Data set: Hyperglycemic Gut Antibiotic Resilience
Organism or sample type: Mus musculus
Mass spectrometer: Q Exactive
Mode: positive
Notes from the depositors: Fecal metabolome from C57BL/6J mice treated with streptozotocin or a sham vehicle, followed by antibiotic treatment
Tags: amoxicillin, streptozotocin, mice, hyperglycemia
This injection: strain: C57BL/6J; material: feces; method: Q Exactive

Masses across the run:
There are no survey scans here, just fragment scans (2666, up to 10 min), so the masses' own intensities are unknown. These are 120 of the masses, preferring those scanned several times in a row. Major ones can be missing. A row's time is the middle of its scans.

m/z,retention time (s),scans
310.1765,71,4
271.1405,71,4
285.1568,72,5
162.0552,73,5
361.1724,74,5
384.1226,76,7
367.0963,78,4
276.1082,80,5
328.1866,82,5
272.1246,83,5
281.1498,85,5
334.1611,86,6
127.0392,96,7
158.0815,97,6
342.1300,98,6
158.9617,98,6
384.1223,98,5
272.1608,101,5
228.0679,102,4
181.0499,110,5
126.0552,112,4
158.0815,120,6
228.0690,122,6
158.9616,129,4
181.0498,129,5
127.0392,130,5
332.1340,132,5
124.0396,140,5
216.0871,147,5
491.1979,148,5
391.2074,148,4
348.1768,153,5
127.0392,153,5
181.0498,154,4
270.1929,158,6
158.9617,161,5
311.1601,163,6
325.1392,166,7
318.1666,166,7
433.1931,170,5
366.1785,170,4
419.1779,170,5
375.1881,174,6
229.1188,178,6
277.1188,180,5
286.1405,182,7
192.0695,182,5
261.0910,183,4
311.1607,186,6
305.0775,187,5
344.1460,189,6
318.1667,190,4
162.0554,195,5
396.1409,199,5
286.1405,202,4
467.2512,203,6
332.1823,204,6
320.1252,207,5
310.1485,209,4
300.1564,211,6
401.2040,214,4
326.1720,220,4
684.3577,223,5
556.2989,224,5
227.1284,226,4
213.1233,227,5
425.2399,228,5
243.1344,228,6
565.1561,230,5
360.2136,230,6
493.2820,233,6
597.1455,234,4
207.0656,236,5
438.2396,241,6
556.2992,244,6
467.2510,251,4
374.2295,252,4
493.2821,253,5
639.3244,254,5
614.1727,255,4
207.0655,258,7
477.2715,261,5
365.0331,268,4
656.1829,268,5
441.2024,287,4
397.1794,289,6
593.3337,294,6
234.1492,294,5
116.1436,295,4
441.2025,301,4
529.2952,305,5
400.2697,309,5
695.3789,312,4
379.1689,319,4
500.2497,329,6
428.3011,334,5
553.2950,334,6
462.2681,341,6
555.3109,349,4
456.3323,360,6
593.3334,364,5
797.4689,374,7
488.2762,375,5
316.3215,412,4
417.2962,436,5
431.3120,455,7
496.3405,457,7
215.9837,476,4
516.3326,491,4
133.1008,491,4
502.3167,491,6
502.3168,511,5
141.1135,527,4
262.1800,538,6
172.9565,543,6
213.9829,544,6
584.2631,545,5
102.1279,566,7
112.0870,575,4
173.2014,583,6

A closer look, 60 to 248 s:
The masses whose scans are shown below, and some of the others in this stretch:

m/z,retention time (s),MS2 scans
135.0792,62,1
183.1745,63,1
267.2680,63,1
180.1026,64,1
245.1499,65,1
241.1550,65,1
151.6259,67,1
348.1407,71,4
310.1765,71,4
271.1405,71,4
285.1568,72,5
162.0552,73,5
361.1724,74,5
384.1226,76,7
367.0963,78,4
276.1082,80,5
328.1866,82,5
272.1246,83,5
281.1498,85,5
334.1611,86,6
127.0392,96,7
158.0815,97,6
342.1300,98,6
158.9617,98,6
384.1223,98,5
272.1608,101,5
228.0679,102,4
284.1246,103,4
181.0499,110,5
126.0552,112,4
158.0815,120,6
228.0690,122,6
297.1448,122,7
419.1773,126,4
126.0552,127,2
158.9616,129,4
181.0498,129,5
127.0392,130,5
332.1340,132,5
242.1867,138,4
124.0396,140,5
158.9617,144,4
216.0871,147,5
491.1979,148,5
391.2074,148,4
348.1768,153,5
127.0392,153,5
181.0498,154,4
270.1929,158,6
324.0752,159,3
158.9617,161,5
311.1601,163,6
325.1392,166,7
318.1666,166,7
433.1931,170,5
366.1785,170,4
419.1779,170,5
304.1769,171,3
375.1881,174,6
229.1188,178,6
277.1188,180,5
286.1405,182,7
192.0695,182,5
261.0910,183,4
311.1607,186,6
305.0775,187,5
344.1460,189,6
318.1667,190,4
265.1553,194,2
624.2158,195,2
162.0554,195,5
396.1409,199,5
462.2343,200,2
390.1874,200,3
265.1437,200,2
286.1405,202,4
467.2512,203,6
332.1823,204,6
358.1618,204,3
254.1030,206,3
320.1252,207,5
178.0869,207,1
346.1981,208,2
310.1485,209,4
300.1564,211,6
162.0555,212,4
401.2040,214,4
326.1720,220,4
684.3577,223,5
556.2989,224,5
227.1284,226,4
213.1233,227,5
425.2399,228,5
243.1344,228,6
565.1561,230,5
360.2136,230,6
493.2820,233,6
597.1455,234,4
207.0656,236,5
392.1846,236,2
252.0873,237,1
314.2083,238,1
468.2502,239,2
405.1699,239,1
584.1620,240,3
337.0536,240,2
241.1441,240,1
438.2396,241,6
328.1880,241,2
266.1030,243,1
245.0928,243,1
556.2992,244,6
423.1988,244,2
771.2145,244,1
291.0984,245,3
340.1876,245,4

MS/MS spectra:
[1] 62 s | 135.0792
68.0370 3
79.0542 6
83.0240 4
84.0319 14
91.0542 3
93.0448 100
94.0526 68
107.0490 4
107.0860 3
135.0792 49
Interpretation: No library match. No formula scored well. Low-mass fragments fit 93.0448 C5H5N2+, 79.0542 C6H7+.

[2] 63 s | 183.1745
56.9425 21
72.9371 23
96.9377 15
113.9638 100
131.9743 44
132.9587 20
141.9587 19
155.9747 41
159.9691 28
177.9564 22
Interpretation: C12H23O+; most likely C12H22O as [M+H]+. No structure assigned. Some main peaks are unassigned, so the spectrum may be mixed.

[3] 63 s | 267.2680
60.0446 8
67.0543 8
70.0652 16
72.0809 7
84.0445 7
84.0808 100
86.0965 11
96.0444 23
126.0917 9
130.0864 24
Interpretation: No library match. No formula scored well. Low-mass fragments fit 67.0543 C5H7+, 60.0446 C2H6NO+.

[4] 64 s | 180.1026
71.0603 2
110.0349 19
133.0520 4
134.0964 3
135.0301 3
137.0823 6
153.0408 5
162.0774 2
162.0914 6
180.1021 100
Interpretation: Ion formula probably C10H14NO2+.

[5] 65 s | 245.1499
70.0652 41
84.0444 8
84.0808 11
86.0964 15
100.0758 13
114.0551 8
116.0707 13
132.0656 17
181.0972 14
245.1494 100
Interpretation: C11H21N2O4+; most likely C11H20N2O4 as [M+H]+. No structure assigned. Likely class: Carboxylic acids and derivatives.
Peaks:
- 245.1494 precursor
- 181.0972 C9H13N2O2+
- 132.0656 C5H10NO3+ (C6H11NO lost)
- 116.0707 C5H10NO2+ (C6H11NO2 lost)
- 114.0551 C5H8NO2+ (C6H13NO2 lost)
- 100.0758 C5H10NO+ (C6H11NO3 lost)
- 86.0964 C5H12N+ (C6H9NO4 lost)
- 84.0808 C5H10N+ (C6H11NO4 lost)
- 84.0444 C4H6NO+ (C7H15NO3 lost)
- 70.0652 C4H8N+ (C7H13NO4 lost)
Possible structures for C11H20N2O4 [M+H]+ (probability):
- isoleucyl-hydroxyproline, CCC(C)C(N)C(=O)N1CC(O)CC1C(=O)O (10%)
- CC(C)CC(N)C(=O)N1CC(O)CC1C(=O)O (9%)
- other (81%)

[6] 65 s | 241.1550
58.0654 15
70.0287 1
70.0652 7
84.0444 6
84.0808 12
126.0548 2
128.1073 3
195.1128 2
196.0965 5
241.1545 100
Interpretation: Ion formula probably C12H21N2O3+.
Peaks:
- 241.1545 precursor
- 196.0965 C10H14NO3+ (C2H7N lost)
- 195.1128 C10H15N2O2+ (C2H6O lost)
- 128.1073 C7H14NO+ (C5H7NO2 lost)
- 126.0548 C6H8NO2+ (C6H13NO lost)
- 84.0808 C5H10N+ (C7H11NO3 lost)
- 84.0444 C4H6NO+ (C8H15NO2 lost)
- 70.0652 C4H8N+ (C8H13NO3 lost)
- 70.0287 C3H4NO+ (C9H17NO2 lost)
- 58.0654 C3H8N+ (C9H13NO3 lost)
Possible structures (probability):
- N,N-dimethyl-prolyl-proline, C[N+]1(C)CCCC1C(=O)N1CCCC1C(=O)O as [M]+ (21%)
- CN1CCCC(C(=O)N2CCCC2C(=O)O)C1 as [M+H]+ (6%)
- other (73%)

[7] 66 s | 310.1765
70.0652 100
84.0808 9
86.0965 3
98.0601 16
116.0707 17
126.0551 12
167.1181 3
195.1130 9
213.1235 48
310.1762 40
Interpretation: [M+H]+ of C15H23N3O4; probably Pro-Pro-Pro, O=C(O)C1CCCN1C(=O)C1CCCN1C(=O)C1CCCN1 or a near isomer. Likely class: Polypeptides.
Peaks:
- 310.1762 precursor
- 213.1235 C10H17N2O3+ (C5H7NO lost)
- 195.1130 C10H15N2O2+ (C5H9NO2 lost)
- 126.0551 C6H8NO2+ (C9H16N2O2 lost)
- 116.0707 C5H10NO2+ (C10H14N2O2 lost)
- 98.0601 C5H8NO+
- 84.0808 C5H10N+
- 70.0652 C4H8N+

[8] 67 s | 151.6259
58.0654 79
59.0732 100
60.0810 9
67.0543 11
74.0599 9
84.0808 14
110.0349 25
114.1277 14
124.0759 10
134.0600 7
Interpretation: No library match. No formula scored well.

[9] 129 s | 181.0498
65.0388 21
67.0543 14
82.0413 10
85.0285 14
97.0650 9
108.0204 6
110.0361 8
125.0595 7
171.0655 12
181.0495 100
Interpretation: Composition C9H9O4+; not identified further.
Peaks:
- 181.0495 precursor
- 125.0595 C7H9O2+ (C2O2 lost)
- 110.0361 C6H6O2+•
- 108.0204 C6H4O2+•
- 97.0650 C6H9O+ (C3O3 lost)
- 85.0285 C4H5O2+ (C5H4O2 lost)
- 67.0543 C5H7+ (C4H2O4 lost)
- 65.0388 C5H5+ (C4H4O4 lost)

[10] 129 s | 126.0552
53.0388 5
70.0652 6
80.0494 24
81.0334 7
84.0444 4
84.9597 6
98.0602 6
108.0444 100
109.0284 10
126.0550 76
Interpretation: Composition C6H8NO2+; not identified further.
Peaks:
- 126.0550 precursor
- 109.0284 C6H5O2+ (NH3 lost)
- 108.0444 C6H6NO+ (H2O lost)
- 98.0602 C5H8NO+ (CO lost)
- 81.0334 C5H5O+ (CH3NO lost)
- 80.0494 C5H6N+ (CH2O2 lost)
- 70.0652 C4H8N+ (C2O2 lost)
- 53.0388 C4H5+ (C2H3NO2 lost)

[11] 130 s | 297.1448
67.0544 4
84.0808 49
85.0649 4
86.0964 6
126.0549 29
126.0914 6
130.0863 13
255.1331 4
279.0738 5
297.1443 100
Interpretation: C14H21N2O5+; most likely C14H20N2O5 as [M+H]+. No structure assigned.
Peaks:
- 297.1443 precursor
- 255.1331 C12H19N2O4+ (C2H2O lost)
- 130.0863 C6H12NO2+ (C8H9NO3 lost)
- 126.0914 C7H12NO+ (C7H9NO4 lost)
- 126.0549 C6H8NO2+ (C8H13NO3 lost)
- 86.0964 C5H12N+
- 85.0649 C5H9O+
- 84.0808 C5H10N+
- 67.0544 C5H7+
Possible structures for C14H20N2O5 [M+H]+ (probability):
- CC(=O)NC(CCCCn1cc(O)c(=O)cc1C)C(=O)O (in silico) (10%)
- CC(=O)NC(CCCCn1ccc(=O)c(O)c1C)C(=O)O (in silico) (7%)
- other (83%)

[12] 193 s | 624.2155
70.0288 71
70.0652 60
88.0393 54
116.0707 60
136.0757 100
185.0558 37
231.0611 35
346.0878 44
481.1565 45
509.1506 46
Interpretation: C26H34N5O13+; most likely C26H33N5O13 as [M+H]+. No structure assigned.
Peaks:
- 509.1506 C21H25N4O11+ (C5H9NO2 lost)
- 481.1565 C20H25N4O10+ (C6H9NO3 lost)
- 346.0878 C12H16N3O9+
- 231.0611 C8H11N2O6+
- 185.0558 C7H9N2O4+
- 136.0757 C8H10NO+
- 116.0707 C5H10NO2+
- 88.0393 C3H6NO2+
- 70.0652 C4H8N+
- 70.0288 C3H4NO+

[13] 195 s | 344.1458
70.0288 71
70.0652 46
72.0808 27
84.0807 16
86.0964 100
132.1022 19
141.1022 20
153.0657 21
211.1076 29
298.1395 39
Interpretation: Ion formula probably C14H22N3O7+. This ion alone may not settle the call.
Peaks:
- 298.1395 C13H20N3O5+ (CH2O2 lost)
- 211.1076 C10H15N2O3+ (C4H7NO4 lost)
- 153.0657 C7H9N2O2+ (C7H13NO5 lost)
- 141.1022 C7H13N2O+
- 132.1022 C6H14NO2+
- 86.0964 C5H12N+
- 84.0807 C5H10N+
- 72.0808 C4H10N+
- 70.0652 C4H8N+
- 70.0288 C3H4NO+

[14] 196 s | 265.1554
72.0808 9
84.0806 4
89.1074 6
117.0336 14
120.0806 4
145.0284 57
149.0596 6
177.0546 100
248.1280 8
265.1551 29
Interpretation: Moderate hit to Feruloylputrescine, COc1cc(C=CC(=O)NCCCCN)ccc1O; C14H20N2O3 as [M+H]+. The formula is firmer than the structure.
Peaks:
- 265.1551 precursor
- 248.1280 C14H18NO3+ (NH3 lost)
- 177.0546 C10H9O3+ (C4H12N2 lost)
- 149.0596 C9H9O2+ (C5H12N2O lost)
- 145.0284 C9H5O2+
- 117.0336 C8H5O+ (C6H16N2O2 lost)
- 89.1074 C4H13N2+ (C10H8O3 lost)
- 72.0808 C4H10N+ (C10H11NO3 lost)

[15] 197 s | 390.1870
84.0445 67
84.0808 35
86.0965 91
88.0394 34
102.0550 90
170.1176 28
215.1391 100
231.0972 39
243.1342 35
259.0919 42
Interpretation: C16H28N3O8+; most likely C16H27N3O8 as [M+H]+. No structure assigned.
Peaks:
- 259.0919 C10H15N2O6+ (C6H13NO2 lost)
- 243.1342 C11H19N2O4+ (C5H9NO4 lost)
- 231.0972 C9H15N2O5+ (C7H13NO3 lost)
- 215.1391 C10H19N2O3+ (C6H9NO5 lost)
- 170.1176 C9H16NO2+
- 102.0550 C4H8NO2+
- 88.0394 C3H6NO2+
- 86.0965 C5H12N+
- 84.0808 C5H10N+
- 84.0445 C4H6NO+

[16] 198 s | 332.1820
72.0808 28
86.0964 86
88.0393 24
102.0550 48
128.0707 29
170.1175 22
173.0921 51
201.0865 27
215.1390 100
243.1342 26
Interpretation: C14H26N3O6+; most likely C14H25N3O6 as [M+H]+. No structure assigned.
Peaks:
- 243.1342 C11H19N2O4+ (C3H7NO2 lost)
- 215.1390 C10H19N2O3+ (C4H7NO3 lost)
- 201.0865 C8H13N2O4+ (C6H13NO2 lost)
- 173.0921 C7H13N2O3+ (C7H13NO3 lost)
- 170.1175 C9H16NO2+ (C5H10N2O4 lost)
- 128.0707 C6H10NO2+
- 102.0550 C4H8NO2+
- 88.0393 C3H6NO2+
- 86.0964 C5H12N+
- 72.0808 C4H10N+

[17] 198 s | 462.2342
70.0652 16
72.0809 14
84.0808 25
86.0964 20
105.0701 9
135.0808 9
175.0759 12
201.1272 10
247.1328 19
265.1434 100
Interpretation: Composition C21H36NO10+; not identified further. Likely class: Prenol lipids.
Peaks:
- 265.1434 C15H21O4+ (C6H15NO6 lost)
- 247.1328 C15H19O3+
- 201.1272 C14H17O+
- 175.0759 C11H11O2+
- 135.0808 C9H11O+
- 105.0701 C8H9+

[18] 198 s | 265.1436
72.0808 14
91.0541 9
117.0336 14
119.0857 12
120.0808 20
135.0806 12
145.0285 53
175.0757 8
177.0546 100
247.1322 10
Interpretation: Formula only (level 4): ion C15H21O4+; adduct uncertain.
Peaks:
- 247.1322 C15H19O3+ (H2O lost)
- 177.0546 C10H9O3+ (C5H12O lost)
- 175.0757 C11H11O2+ (C4H10O2 lost)
- 145.0285 C9H5O2+
- 135.0806 C9H11O+ (C6H10O3 lost)
- 119.0857 C9H11+ (C6H10O4 lost)
- 117.0336 C8H5O+ (C7H16O3 lost)
- 91.0541 C7H7+ (C8H14O4 lost)

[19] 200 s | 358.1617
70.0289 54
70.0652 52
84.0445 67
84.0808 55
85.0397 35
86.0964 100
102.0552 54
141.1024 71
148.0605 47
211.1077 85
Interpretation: Ion formula probably C15H24N3O7+.
Peaks:
- 211.1077 C10H15N2O3+ (C5H9NO4 lost)
- 148.0605 C5H10NO4+
- 141.1024 C7H13N2O+
- 102.0552 C4H8NO2+
- 86.0964 C5H12N+
- 85.0397 C3H5N2O+
- 84.0808 C5H10N+
- 84.0445 C4H6NO+
- 70.0652 C4H8N+
- 70.0289 C3H4NO+

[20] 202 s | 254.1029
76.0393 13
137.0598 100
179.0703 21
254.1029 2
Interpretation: Composition C12H16NO5+; not identified further.
Peaks:
- 254.1029 precursor
- 179.0703 C10H11O3+ (C2H5NO2 lost)
- 137.0598 C8H9O2+ (C4H7NO3 lost)
- 76.0393 C2H6NO2+ (C10H10O3 lost)

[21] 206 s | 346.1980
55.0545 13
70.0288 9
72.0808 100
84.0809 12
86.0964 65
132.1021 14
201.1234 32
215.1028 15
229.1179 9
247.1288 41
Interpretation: C15H28N3O6+; most likely C15H27N3O6 as [M+H]+. No structure assigned. Likely class: Polypeptides.
Peaks:
- 247.1288 C10H19N2O5+ (C5H9NO lost)
- 229.1179 C10H17N2O4+ (C5H11NO2 lost)
- 215.1028 C9H15N2O4+ (C6H13NO2 lost)
- 201.1234 C9H17N2O3+ (C6H11NO3 lost)
- 132.1021 C6H14NO2+
- 86.0964 C5H12N+
- 84.0809 C5H10N+
- 72.0808 C4H10N+
- 70.0288 C3H4NO+
- 55.0545 C4H7+
Possible structures for C15H27N3O6 [M+H]+ (probability):
- Val-Asp-Ile, CCC(C)C(NC(=O)C(CC(=O)O)NC(=O)C(N)C(C)C)C(=O)O (7%)
- Val-Asp-Leu, CC(C)CC(NC(=O)C(CC(=O)O)NC(=O)C(N)C(C)C)C(=O)O (6%)
- other (87%)

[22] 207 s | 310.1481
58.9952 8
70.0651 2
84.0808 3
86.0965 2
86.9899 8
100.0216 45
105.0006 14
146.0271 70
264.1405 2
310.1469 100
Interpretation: Level 4: C16H23NO3S | [M+H]+.
Peaks:
- 310.1469 precursor
- 146.0271 C5H8NO2S+ (C11H16O lost)
- 105.0006 C3H5O2S+
- 100.0216 C4H6NS+
- 86.9899 C3H3OS+
- 84.0808 C5H10N+
- 58.9952 C2H3S+

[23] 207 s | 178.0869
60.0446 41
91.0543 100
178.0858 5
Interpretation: Composition C10H12NO2+; not identified further. Likely class: Benzene and substituted derivatives.
Peaks:
- 178.0858 precursor
- 91.0543 C7H7+ (C3H5NO2 lost)
- 60.0446 C2H6NO+ (C8H6O lost)

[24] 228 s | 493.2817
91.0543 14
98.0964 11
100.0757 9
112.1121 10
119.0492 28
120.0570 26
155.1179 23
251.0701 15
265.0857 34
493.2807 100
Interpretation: C28H37N4O4+; most likely C28H36N4O4 as [M+H]+. No structure assigned.
Peaks:
- 493.2807 precursor
- 265.0857 C17H13O3+
- 251.0701 C16H11O3+
- 155.1179 C8H15N2O+
- 120.0570 C8H8O+•
- 119.0492 C8H7O+
- 112.1121 C7H14N+
- 100.0757 C5H10NO+
- 98.0964 C6H12N+
- 91.0543 C7H7+
Possible structures for C28H36N4O4 [M+H]+ (probability):
- O=C1C2c3cc(ccc3OC2c2ccc(O)cc2)C2CC(O)=NCCCN1CCCCNCCCN2 (24%)
- O=C1CC2NCCCNCCCCN(CCCN1)C(=O)C=Cc1ccc(O)c(c1)Oc1ccc2cc1 (20%)
- O=C1CC2NCCCNCCCCN(CCCN1)C(=O)C1c3c(cccc32)OC1c1ccc(O)cc1 (6%)
- O=C1CC2NCCCCNCCCN(CCCN1)C(=O)C1c3cc2ccc3OC1c1ccc(O)cc1 (3%)
- other (47%)

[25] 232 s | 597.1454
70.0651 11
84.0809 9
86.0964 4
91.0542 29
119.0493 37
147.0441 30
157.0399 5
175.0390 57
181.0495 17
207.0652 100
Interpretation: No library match. No formula scored well. Low-mass fragments fit 91.0542 C7H7+, 84.0809 C5H10N+, 70.0651 C4H8N+. Possible markers: 91.0542 (benzyl or tropylium).

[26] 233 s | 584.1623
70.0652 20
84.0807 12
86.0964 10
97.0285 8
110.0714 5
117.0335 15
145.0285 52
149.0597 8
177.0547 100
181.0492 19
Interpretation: Ion formula probably C25H30NO15+.
Peaks:
- 181.0492 C9H9O4+
- 177.0547 C10H9O3+
- 149.0597 C9H9O2+
- 145.0285 C9H5O2+
- 117.0335 C8H5O+
- 97.0285 C5H5O2+

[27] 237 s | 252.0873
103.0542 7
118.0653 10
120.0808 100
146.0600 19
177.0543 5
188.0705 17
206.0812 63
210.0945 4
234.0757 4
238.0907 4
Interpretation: [M+H]+ of C12H13NO5, probably n-carboxyacetyl-d-phenylalanine, O=C(O)CC(=O)NC(Cc1ccccc1)C(=O)O. Likely class: Carboxylic acids and derivatives.
Peaks:
- 234.0757 C12H12NO4+ (H2O lost)
- 206.0812 C11H12NO3+ (CH2O2 lost)
- 188.0705 C11H10NO2+ (CH2O2 + H2O lost)
- 177.0543 C10H9O3+ (C2H5NO2 lost)
- 146.0600 C9H8NO+ (C3H6O4 lost)
- 120.0808 C8H10N+ phenylalanine immonium
- 118.0653 C8H8N+ (C4H6O5 lost)
- 103.0542 C8H7+ (C4H7NO5 lost)
Possible structures for C12H13NO5 [M+H]+ (probability):
- n-carboxyacetyl-d-phenylalanine, O=C(O)CC(=O)NC(Cc1ccccc1)C(=O)O (74%)
- other (26%)

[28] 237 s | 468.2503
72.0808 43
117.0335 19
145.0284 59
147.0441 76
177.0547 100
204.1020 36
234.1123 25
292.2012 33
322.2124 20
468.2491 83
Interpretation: C26H34N3O5+; most likely C26H33N3O5 as [M+H]+. No structure assigned. Likely class: Cinnamic acids and derivatives.
Peaks:
- 468.2491 precursor
- 322.2124 C17H28N3O3+ (C9H6O2 lost)
- 292.2012 C16H26N3O2+ (C10H8O3 lost)
- 234.1123 C13H16NO3+
- 204.1020 C12H14NO2+
- 177.0547 C10H9O3+
- 147.0441 C9H7O2+
- 145.0284 C9H5O2+
- 117.0335 C8H5O+
- 72.0808 C4H10N+
Possible structures for C26H33N3O5 [M+H]+ (probability):
- COc1cc(C=CC(=O)N(CCCCN)CCCNC(=O)C=Cc2ccc(O)cc2)ccc1O (18%)
- COc1cc(C=CC(=O)NCCCN(CCCCN)C(=O)C=Cc2ccc(O)cc2)ccc1O (10%)
- COc1cc(C=CC(=O)NCCCCNCCCNC(=O)C=Cc2ccc(O)cc2)ccc1O (4%)
- COc1cc(C=CC(=O)NCCCNCCCCNC(=O)C=Cc2ccc(O)cc2)ccc1O (4%)
- other (64%)

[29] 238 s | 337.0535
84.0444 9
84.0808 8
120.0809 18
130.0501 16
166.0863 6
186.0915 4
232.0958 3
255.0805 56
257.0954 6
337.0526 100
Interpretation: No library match. No formula scored well. Mass differences fit SO3 to 257.0954. Low-mass fragments fit 130.0501 C5H8NO3+, 120.0809 C8H10N+, 84.0808 C5H10N+, 84.0444 C4H6NO+. Possible markers: 120.0809 (phenylalanine immonium), 84.0444 (glutamate or glutamine fragment).

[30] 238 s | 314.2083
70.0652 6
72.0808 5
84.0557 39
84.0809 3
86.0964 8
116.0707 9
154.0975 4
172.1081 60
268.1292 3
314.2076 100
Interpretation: C15H28N3O4+; most likely C15H27N3O4 as [M+H]+. No structure assigned.
Peaks:
- 314.2076 precursor
- 172.1081 C7H14N3O2+ (C8H14O2 lost)
- 154.0975 C7H12N3O+ (C8H16O3 lost)
- 116.0707 C5H10NO2+ (C10H18N2O2 lost)
- 86.0964 C5H12N+
- 84.0809 C5H10N+
- 84.0557 C3H6N3+
- 72.0808 C4H10N+
- 70.0652 C4H8N+
Possible structures for C15H27N3O4 [M+H]+ (probability):
- CC(C)=CCCC(C(=O)O)C1CN(CC(O)CCO)C(=N)N1 (45%)
- CC(C)CC1CC(C(=O)O)C2CN(CC(O)CCO)C(=N)N12 (in silico) (3%)
- other (52%)

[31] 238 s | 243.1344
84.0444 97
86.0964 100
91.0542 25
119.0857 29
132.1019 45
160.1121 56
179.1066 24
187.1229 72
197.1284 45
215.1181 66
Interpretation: C11H19N2O4+; most likely C11H18N2O4 as [M+H]+. No structure assigned. This scan alone may not settle the call.
Peaks:
- 197.1284 C10H17N2O2+ (CH2O2 lost)
- 132.1019 C6H14NO2+ (C5H5NO2 lost)
- 119.0857 C9H11+ (C2H8N2O4 lost)
- 91.0542 C7H7+ (C4H12N2O4 lost)
- 86.0964 C5H12N+ (C6H7NO4 lost)
- 84.0444 C4H6NO+ (C7H13NO3 lost)
Possible structures for C11H18N2O4 [M+H]+ (probability):
- 3-(5-butan-2-yl-3,6-dioxopiperazin-2-yl)propanoic acid, CCC(C)C1NC(=O)C(CCC(=O)O)NC1=O (6%)
- PyroglutamylIsoleucine, CCC(C)C(NC(=O)C1CCC(=O)N1)C(=O)O (5%)
- Pyroglutamylleucine, CC(C)CC(NC(=O)C1CCC(=O)N1)C(=O)O (4%)
- other (85%)

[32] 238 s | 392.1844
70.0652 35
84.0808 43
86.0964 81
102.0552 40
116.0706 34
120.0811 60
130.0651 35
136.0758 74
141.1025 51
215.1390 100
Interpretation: C16H30N3O6S+; most likely C16H29N3O6S as [M+H]+. No structure assigned.
Peaks:
- 215.1390 C10H19N2O3+ (C6H11NO3S lost)
- 141.1025 C7H13N2O+
- 136.0758 C8H10NO+
- 130.0651 C9H8N+
- 120.0811 C8H10N+
- 116.0706 C5H10NO2+
- 102.0552 C4H8NO2+
- 86.0964 C5H12N+
- 84.0808 C5H10N+
- 70.0652 C4H8N+

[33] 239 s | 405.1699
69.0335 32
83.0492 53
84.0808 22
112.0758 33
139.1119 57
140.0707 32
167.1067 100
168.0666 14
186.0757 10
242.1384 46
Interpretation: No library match. Formula candidates: C17H29N2O7S+ 0.57. Under C17H29N2O7S+: peaks explained: 242.1384 C12H20NO4+, 186.0757 C8H12NO4+, 168.0666 C8H10NO3+, 167.1067 C10H15O2+, 140.0707 C7H10NO2+, 139.1119 C9H15O+, 112.0758 C6H10NO+, 84.0808 C5H10N+, 83.0492 C5H7O+, 69.0335 C4H5O+.

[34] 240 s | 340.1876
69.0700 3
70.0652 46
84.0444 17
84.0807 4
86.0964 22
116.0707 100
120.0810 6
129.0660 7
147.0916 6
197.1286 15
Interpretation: [M+H]+ of C16H25N3O5; a weak lead is CCC(C)C(NC(=O)C1CCC(=O)N1)C(=O)N1CCCC1C(=O)O or something close to it.
Peaks:
- 197.1286 C10H17N2O2+ (C6H9NO3 lost)
- 147.0916 C9H11N2+ (C7H15NO5 lost)
- 129.0660 C5H9N2O2+
- 120.0810 C8H10N+
- 116.0707 C5H10NO2+
- 86.0964 C5H12N+
- 84.0807 C5H10N+
- 84.0444 C4H6NO+
- 70.0652 C4H8N+

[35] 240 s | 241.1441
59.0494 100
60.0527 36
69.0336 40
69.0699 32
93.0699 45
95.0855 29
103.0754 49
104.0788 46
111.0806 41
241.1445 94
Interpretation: C13H21O4+; most likely C13H20O4 as [M+H]+. No structure assigned.
Peaks:
- 241.1445 precursor
- 111.0806 C7H11O+ (C6H10O3 lost)
- 103.0754 C5H11O2+ (C8H10O2 lost)
- 95.0855 C7H11+ (C6H10O4 lost)
- 93.0699 C7H9+ (C6H12O4 lost)
- 69.0699 C5H9+ (C8H12O4 lost)
- 69.0336 C4H5O+ (C9H16O3 lost)
- 59.0494 C3H7O+ (C10H14O3 lost)

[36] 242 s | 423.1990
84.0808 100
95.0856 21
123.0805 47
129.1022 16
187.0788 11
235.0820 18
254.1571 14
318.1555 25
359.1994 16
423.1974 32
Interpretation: C18H35N2O5S2+; most likely C18H34N2O5S2 as [M+H]+. No structure assigned. Likely class: Carboxylic acids and derivatives.
Peaks:
- 423.1974 precursor
- 359.1994 C17H31N2O4S+ (CH4OS lost)
- 318.1555 C15H28NO2S2+ (C3H7NO3 lost)
- 254.1571 C14H24NOS+ (C4H11NO4S lost)
- 235.0820 C10H19O2S2+ (C8H16N2O3 lost)
- 187.0788 C9H15O2S+
- 129.1022 C6H13N2O+
- 123.0805 C8H11O+
- 95.0856 C7H11+
- 84.0808 C5H10N+

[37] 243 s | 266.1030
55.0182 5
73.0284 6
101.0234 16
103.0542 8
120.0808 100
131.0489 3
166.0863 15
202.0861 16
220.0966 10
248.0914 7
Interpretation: [M+H]+ of C13H15NO5, probably N-succinyl-phenylalanine, O=C(O)CCC(=O)NC(Cc1ccccc1)C(=O)O. Likely class: Carboxylic acids and derivatives.
Peaks:
- 248.0914 C13H14NO4+ (H2O lost)
- 220.0966 C12H14NO3+ (CH2O2 lost)
- 202.0861 C12H12NO2+ (CH2O2 + H2O lost)
- 166.0863 C9H12NO2+ (piece *NC(Cc1ccccc1)C(=O)O)
- 120.0808 C8H10N+ phenylalanine immonium
- 103.0542 C8H7+ (C5H9NO5 lost)
- 101.0234 C4H5O3+ (piece *C(=O)CCC(=O)O)
- 73.0284 C3H5O2+ (C10H11NO3 lost)
- 55.0182 C3H3O+
Possible structures for C13H15NO5 [M+H]+ (probability):
- N-succinyl-phenylalanine, O=C(O)CCC(=O)NC(Cc1ccccc1)C(=O)O (74%)
- other (26%)

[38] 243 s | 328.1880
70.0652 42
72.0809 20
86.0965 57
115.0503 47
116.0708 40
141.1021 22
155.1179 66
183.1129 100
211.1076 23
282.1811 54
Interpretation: Ion formula probably C15H26N3O5+.
Peaks:
- 282.1811 C14H24N3O3+ (CH2O2 lost)
- 211.1076 C10H15N2O3+ (C5H11NO2 lost)
- 183.1129 C9H15N2O2+ (C6H11NO3 lost)
- 155.1179 C8H15N2O+ (C7H11NO4 lost)
- 141.1021 C7H13N2O+ (C8H13NO4 lost)
- 116.0708 C5H10NO2+
- 115.0503 C4H7N2O2+
- 86.0965 C5H12N+
- 72.0809 C4H10N+
- 70.0652 C4H8N+

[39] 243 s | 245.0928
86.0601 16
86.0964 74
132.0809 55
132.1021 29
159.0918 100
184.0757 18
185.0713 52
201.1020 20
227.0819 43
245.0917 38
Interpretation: Composition C13H13N2O3+; not identified further. This scan alone may not settle the call.
Peaks:
- 245.0917 precursor
- 227.0819 C13H11N2O2+ (H2O lost)
- 201.1020 C12H13N2O+ (CO2 lost)
- 185.0713 C11H9N2O+ (C2H4O2 lost)
- 184.0757 C12H10NO+ (CH3NO2 lost)
- 159.0918 C10H11N2+ (C3H2O3 lost)
- 132.0809 C9H10N+ (C4H3NO3 lost)
- 86.0601 C4H8NO+ (C9H5NO2 lost)

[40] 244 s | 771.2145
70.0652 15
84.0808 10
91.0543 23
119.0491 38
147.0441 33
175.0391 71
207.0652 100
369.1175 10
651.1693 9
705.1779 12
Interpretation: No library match. No formula scored well. Low-mass fragments fit 91.0543 C7H7+, 84.0808 C5H10N+, 70.0652 C4H8N+. Possible markers: 91.0543 (benzyl or tropylium), 70.0652 (proline immonium).

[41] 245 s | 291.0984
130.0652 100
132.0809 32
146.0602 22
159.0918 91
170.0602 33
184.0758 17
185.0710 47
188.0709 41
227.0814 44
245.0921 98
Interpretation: Tentatively Malonyltryptophan, O=C(O)CC(=O)NC(Cc1c[nH]c2ccccc12)C(=O)O (C14H14N2O5, [M+H]+). Likely class: Carboxylic acids and derivatives.
Peaks:
- 245.0921 C13H13N2O3+ (CH2O2 lost)
- 227.0814 C13H11N2O2+ (CH2O2 + H2O lost)
- 188.0709 C11H10NO2+ (C3H5NO3 lost)
- 185.0710 C11H9N2O+ (C3H6O4 lost)
- 184.0758 C12H10NO+ (C2H5NO4 lost)
- 170.0602 C11H8NO+ (C3H7NO4 lost)
- 159.0918 C10H11N2+ (C4H4O5 lost)
- 146.0602 C9H8NO+ (C5H7NO4 lost)
- 132.0809 C9H10N+ (C5H5NO5 lost)
- 130.0652 C9H8N+ (C5H7NO5 lost)
Possible structures for C14H14N2O5 [M+H]+ (probability):
- Malonyltryptophan, O=C(O)CC(=O)NC(Cc1c[nH]c2ccccc12)C(=O)O (68%)
- other (32%)

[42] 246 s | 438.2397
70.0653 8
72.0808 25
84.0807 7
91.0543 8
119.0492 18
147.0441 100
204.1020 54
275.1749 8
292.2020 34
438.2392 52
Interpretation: Tentative: Dicoumaroyl Spermidine (C25H31N3O4, [M+H]+), O=C(C=Cc1ccc(O)cc1)NCCCCNCCCNC(=O)C=Cc1ccc(O)cc1, or a close isomer. (Benzene and substituted derivatives).
Peaks:
- 438.2392 precursor
- 292.2020 C16H26N3O2+ (C9H6O2 lost)
- 275.1749 C16H23N2O2+ (C9H9NO2 lost)
- 204.1020 C12H14NO2+
- 147.0441 C9H7O2+
- 119.0492 C8H7O+
- 72.0808 C4H10N+

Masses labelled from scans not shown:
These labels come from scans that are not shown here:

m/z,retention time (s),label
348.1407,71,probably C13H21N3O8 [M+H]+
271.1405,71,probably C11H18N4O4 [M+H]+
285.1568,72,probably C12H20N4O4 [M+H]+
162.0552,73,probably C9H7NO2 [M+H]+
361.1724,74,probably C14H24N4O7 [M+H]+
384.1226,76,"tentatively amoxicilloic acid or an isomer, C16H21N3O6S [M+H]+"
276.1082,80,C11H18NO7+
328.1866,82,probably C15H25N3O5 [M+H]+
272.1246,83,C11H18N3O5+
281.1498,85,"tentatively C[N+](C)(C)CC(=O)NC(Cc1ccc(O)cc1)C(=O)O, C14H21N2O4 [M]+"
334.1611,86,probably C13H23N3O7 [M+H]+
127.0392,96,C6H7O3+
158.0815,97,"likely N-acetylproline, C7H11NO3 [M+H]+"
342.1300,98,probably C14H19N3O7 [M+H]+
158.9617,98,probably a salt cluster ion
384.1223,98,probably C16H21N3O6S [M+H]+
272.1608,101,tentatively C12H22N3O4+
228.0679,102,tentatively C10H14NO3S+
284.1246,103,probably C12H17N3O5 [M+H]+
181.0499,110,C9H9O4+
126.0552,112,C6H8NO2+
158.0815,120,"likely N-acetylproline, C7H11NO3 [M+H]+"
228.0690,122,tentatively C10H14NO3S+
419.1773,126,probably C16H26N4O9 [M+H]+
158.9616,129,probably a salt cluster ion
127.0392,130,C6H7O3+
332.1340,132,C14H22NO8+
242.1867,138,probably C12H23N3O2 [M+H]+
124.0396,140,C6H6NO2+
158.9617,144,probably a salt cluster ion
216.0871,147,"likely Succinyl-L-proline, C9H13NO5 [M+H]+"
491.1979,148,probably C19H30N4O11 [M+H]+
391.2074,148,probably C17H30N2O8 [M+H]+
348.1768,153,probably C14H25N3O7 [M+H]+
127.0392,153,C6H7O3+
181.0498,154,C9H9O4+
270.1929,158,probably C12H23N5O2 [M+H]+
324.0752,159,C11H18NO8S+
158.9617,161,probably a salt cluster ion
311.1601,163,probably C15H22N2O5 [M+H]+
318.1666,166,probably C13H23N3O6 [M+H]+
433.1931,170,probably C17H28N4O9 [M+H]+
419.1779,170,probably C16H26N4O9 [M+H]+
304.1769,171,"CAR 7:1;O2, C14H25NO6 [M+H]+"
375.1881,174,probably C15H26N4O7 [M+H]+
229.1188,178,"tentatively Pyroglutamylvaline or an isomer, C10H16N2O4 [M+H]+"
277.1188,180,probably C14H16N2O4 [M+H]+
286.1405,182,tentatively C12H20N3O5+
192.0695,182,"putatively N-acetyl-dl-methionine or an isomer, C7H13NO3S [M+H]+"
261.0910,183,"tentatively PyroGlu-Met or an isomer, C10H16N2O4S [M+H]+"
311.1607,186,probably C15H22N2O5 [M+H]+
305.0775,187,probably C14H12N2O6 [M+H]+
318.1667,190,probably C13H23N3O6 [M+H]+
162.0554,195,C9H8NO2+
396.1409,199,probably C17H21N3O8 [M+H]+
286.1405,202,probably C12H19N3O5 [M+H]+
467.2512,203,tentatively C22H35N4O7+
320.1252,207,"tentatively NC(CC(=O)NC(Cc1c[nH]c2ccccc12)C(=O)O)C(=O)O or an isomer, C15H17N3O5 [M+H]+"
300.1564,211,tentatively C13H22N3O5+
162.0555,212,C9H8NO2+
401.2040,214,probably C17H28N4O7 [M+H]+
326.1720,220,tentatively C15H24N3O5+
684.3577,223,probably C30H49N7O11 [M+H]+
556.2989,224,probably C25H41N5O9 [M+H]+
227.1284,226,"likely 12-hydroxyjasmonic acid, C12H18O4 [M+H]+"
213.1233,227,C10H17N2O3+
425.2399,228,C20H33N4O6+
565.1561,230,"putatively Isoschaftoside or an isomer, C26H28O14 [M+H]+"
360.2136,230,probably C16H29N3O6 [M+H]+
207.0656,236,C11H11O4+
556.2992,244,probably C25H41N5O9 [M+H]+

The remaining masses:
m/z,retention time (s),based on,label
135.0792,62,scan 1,unlabelled
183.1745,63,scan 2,probably C12H22O [M+H]+ (the spectrum may be mixed)
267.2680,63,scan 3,unlabelled
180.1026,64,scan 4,tentatively C10H14NO2+
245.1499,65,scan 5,probably C11H20N2O4 [M+H]+
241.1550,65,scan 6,tentatively C12H21N2O3+
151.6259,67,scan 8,unlabelled
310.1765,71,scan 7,"likely Pro-Pro-Pro or an isomer, C15H23N3O4 [M+H]+"
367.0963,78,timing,probably [M+H-NH3]+ of the molecule that gives 384.1226 (tentatively amoxicilloic acid or an isomer)
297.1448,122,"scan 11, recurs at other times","probably C14H20N2O5 [M+H]+ (perhaps background, or a peak's tail)"
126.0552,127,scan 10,C6H8NO2+
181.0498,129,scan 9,C9H9O4+
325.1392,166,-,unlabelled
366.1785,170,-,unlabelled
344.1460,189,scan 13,tentatively C14H22N3O7+
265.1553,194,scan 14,"tentatively Feruloylputrescine or an isomer, C14H20N2O3 [M+H]+"
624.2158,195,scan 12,probably C26H33N5O13 [M+H]+
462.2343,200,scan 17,C21H36NO10+
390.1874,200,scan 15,probably C16H27N3O8 [M+H]+
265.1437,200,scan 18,C15H21O4+
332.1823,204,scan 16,probably C14H25N3O6 [M+H]+
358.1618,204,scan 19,tentatively C15H24N3O7+
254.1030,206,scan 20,C12H16NO5+
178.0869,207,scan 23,C10H12NO2+
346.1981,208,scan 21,probably C15H27N3O6 [M+H]+
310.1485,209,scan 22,probably C16H23NO3S [M+H]+
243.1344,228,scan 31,probably C11H18N2O4 [M+H]+
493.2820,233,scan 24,probably C28H36N4O4 [M+H]+
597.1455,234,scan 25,unlabelled
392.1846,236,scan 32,probably C16H29N3O6S [M+H]+
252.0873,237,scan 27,"likely n-carboxyacetyl-d-phenylalanine, C12H13NO5 [M+H]+"
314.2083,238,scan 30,probably C15H27N3O4 [M+H]+
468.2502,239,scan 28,probably C26H33N3O5 [M+H]+
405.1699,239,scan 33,unlabelled
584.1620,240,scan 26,tentatively C25H30NO15+
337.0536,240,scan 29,unlabelled
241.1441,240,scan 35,probably C13H20O4 [M+H]+
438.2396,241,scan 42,"tentatively Dicoumaroyl Spermidine or an isomer, C25H31N3O4 [M+H]+"
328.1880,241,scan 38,tentatively C15H26N3O5+
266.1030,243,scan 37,"likely N-succinyl-phenylalanine, C13H15NO5 [M+H]+"
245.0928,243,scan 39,probably C13H13N2O3+
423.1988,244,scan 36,probably C18H34N2O5S2 [M+H]+
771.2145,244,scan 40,unlabelled
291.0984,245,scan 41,"tentatively Malonyltryptophan, C14H14N2O5 [M+H]+"
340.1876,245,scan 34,"tentatively CCC(C)C(NC(=O)C1CCC(=O)N1)C(=O)N1CCCC1C(=O)O or an isomer, C16H25N3O5 [M+H]+"

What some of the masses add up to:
- At 76 s, 2 masses probably come from one molecule, tentatively amoxicilloic acid or an isomer (C16H21N3O6S): 384.1226 [M+H]+ and 367.0963 [M+H-NH3]+.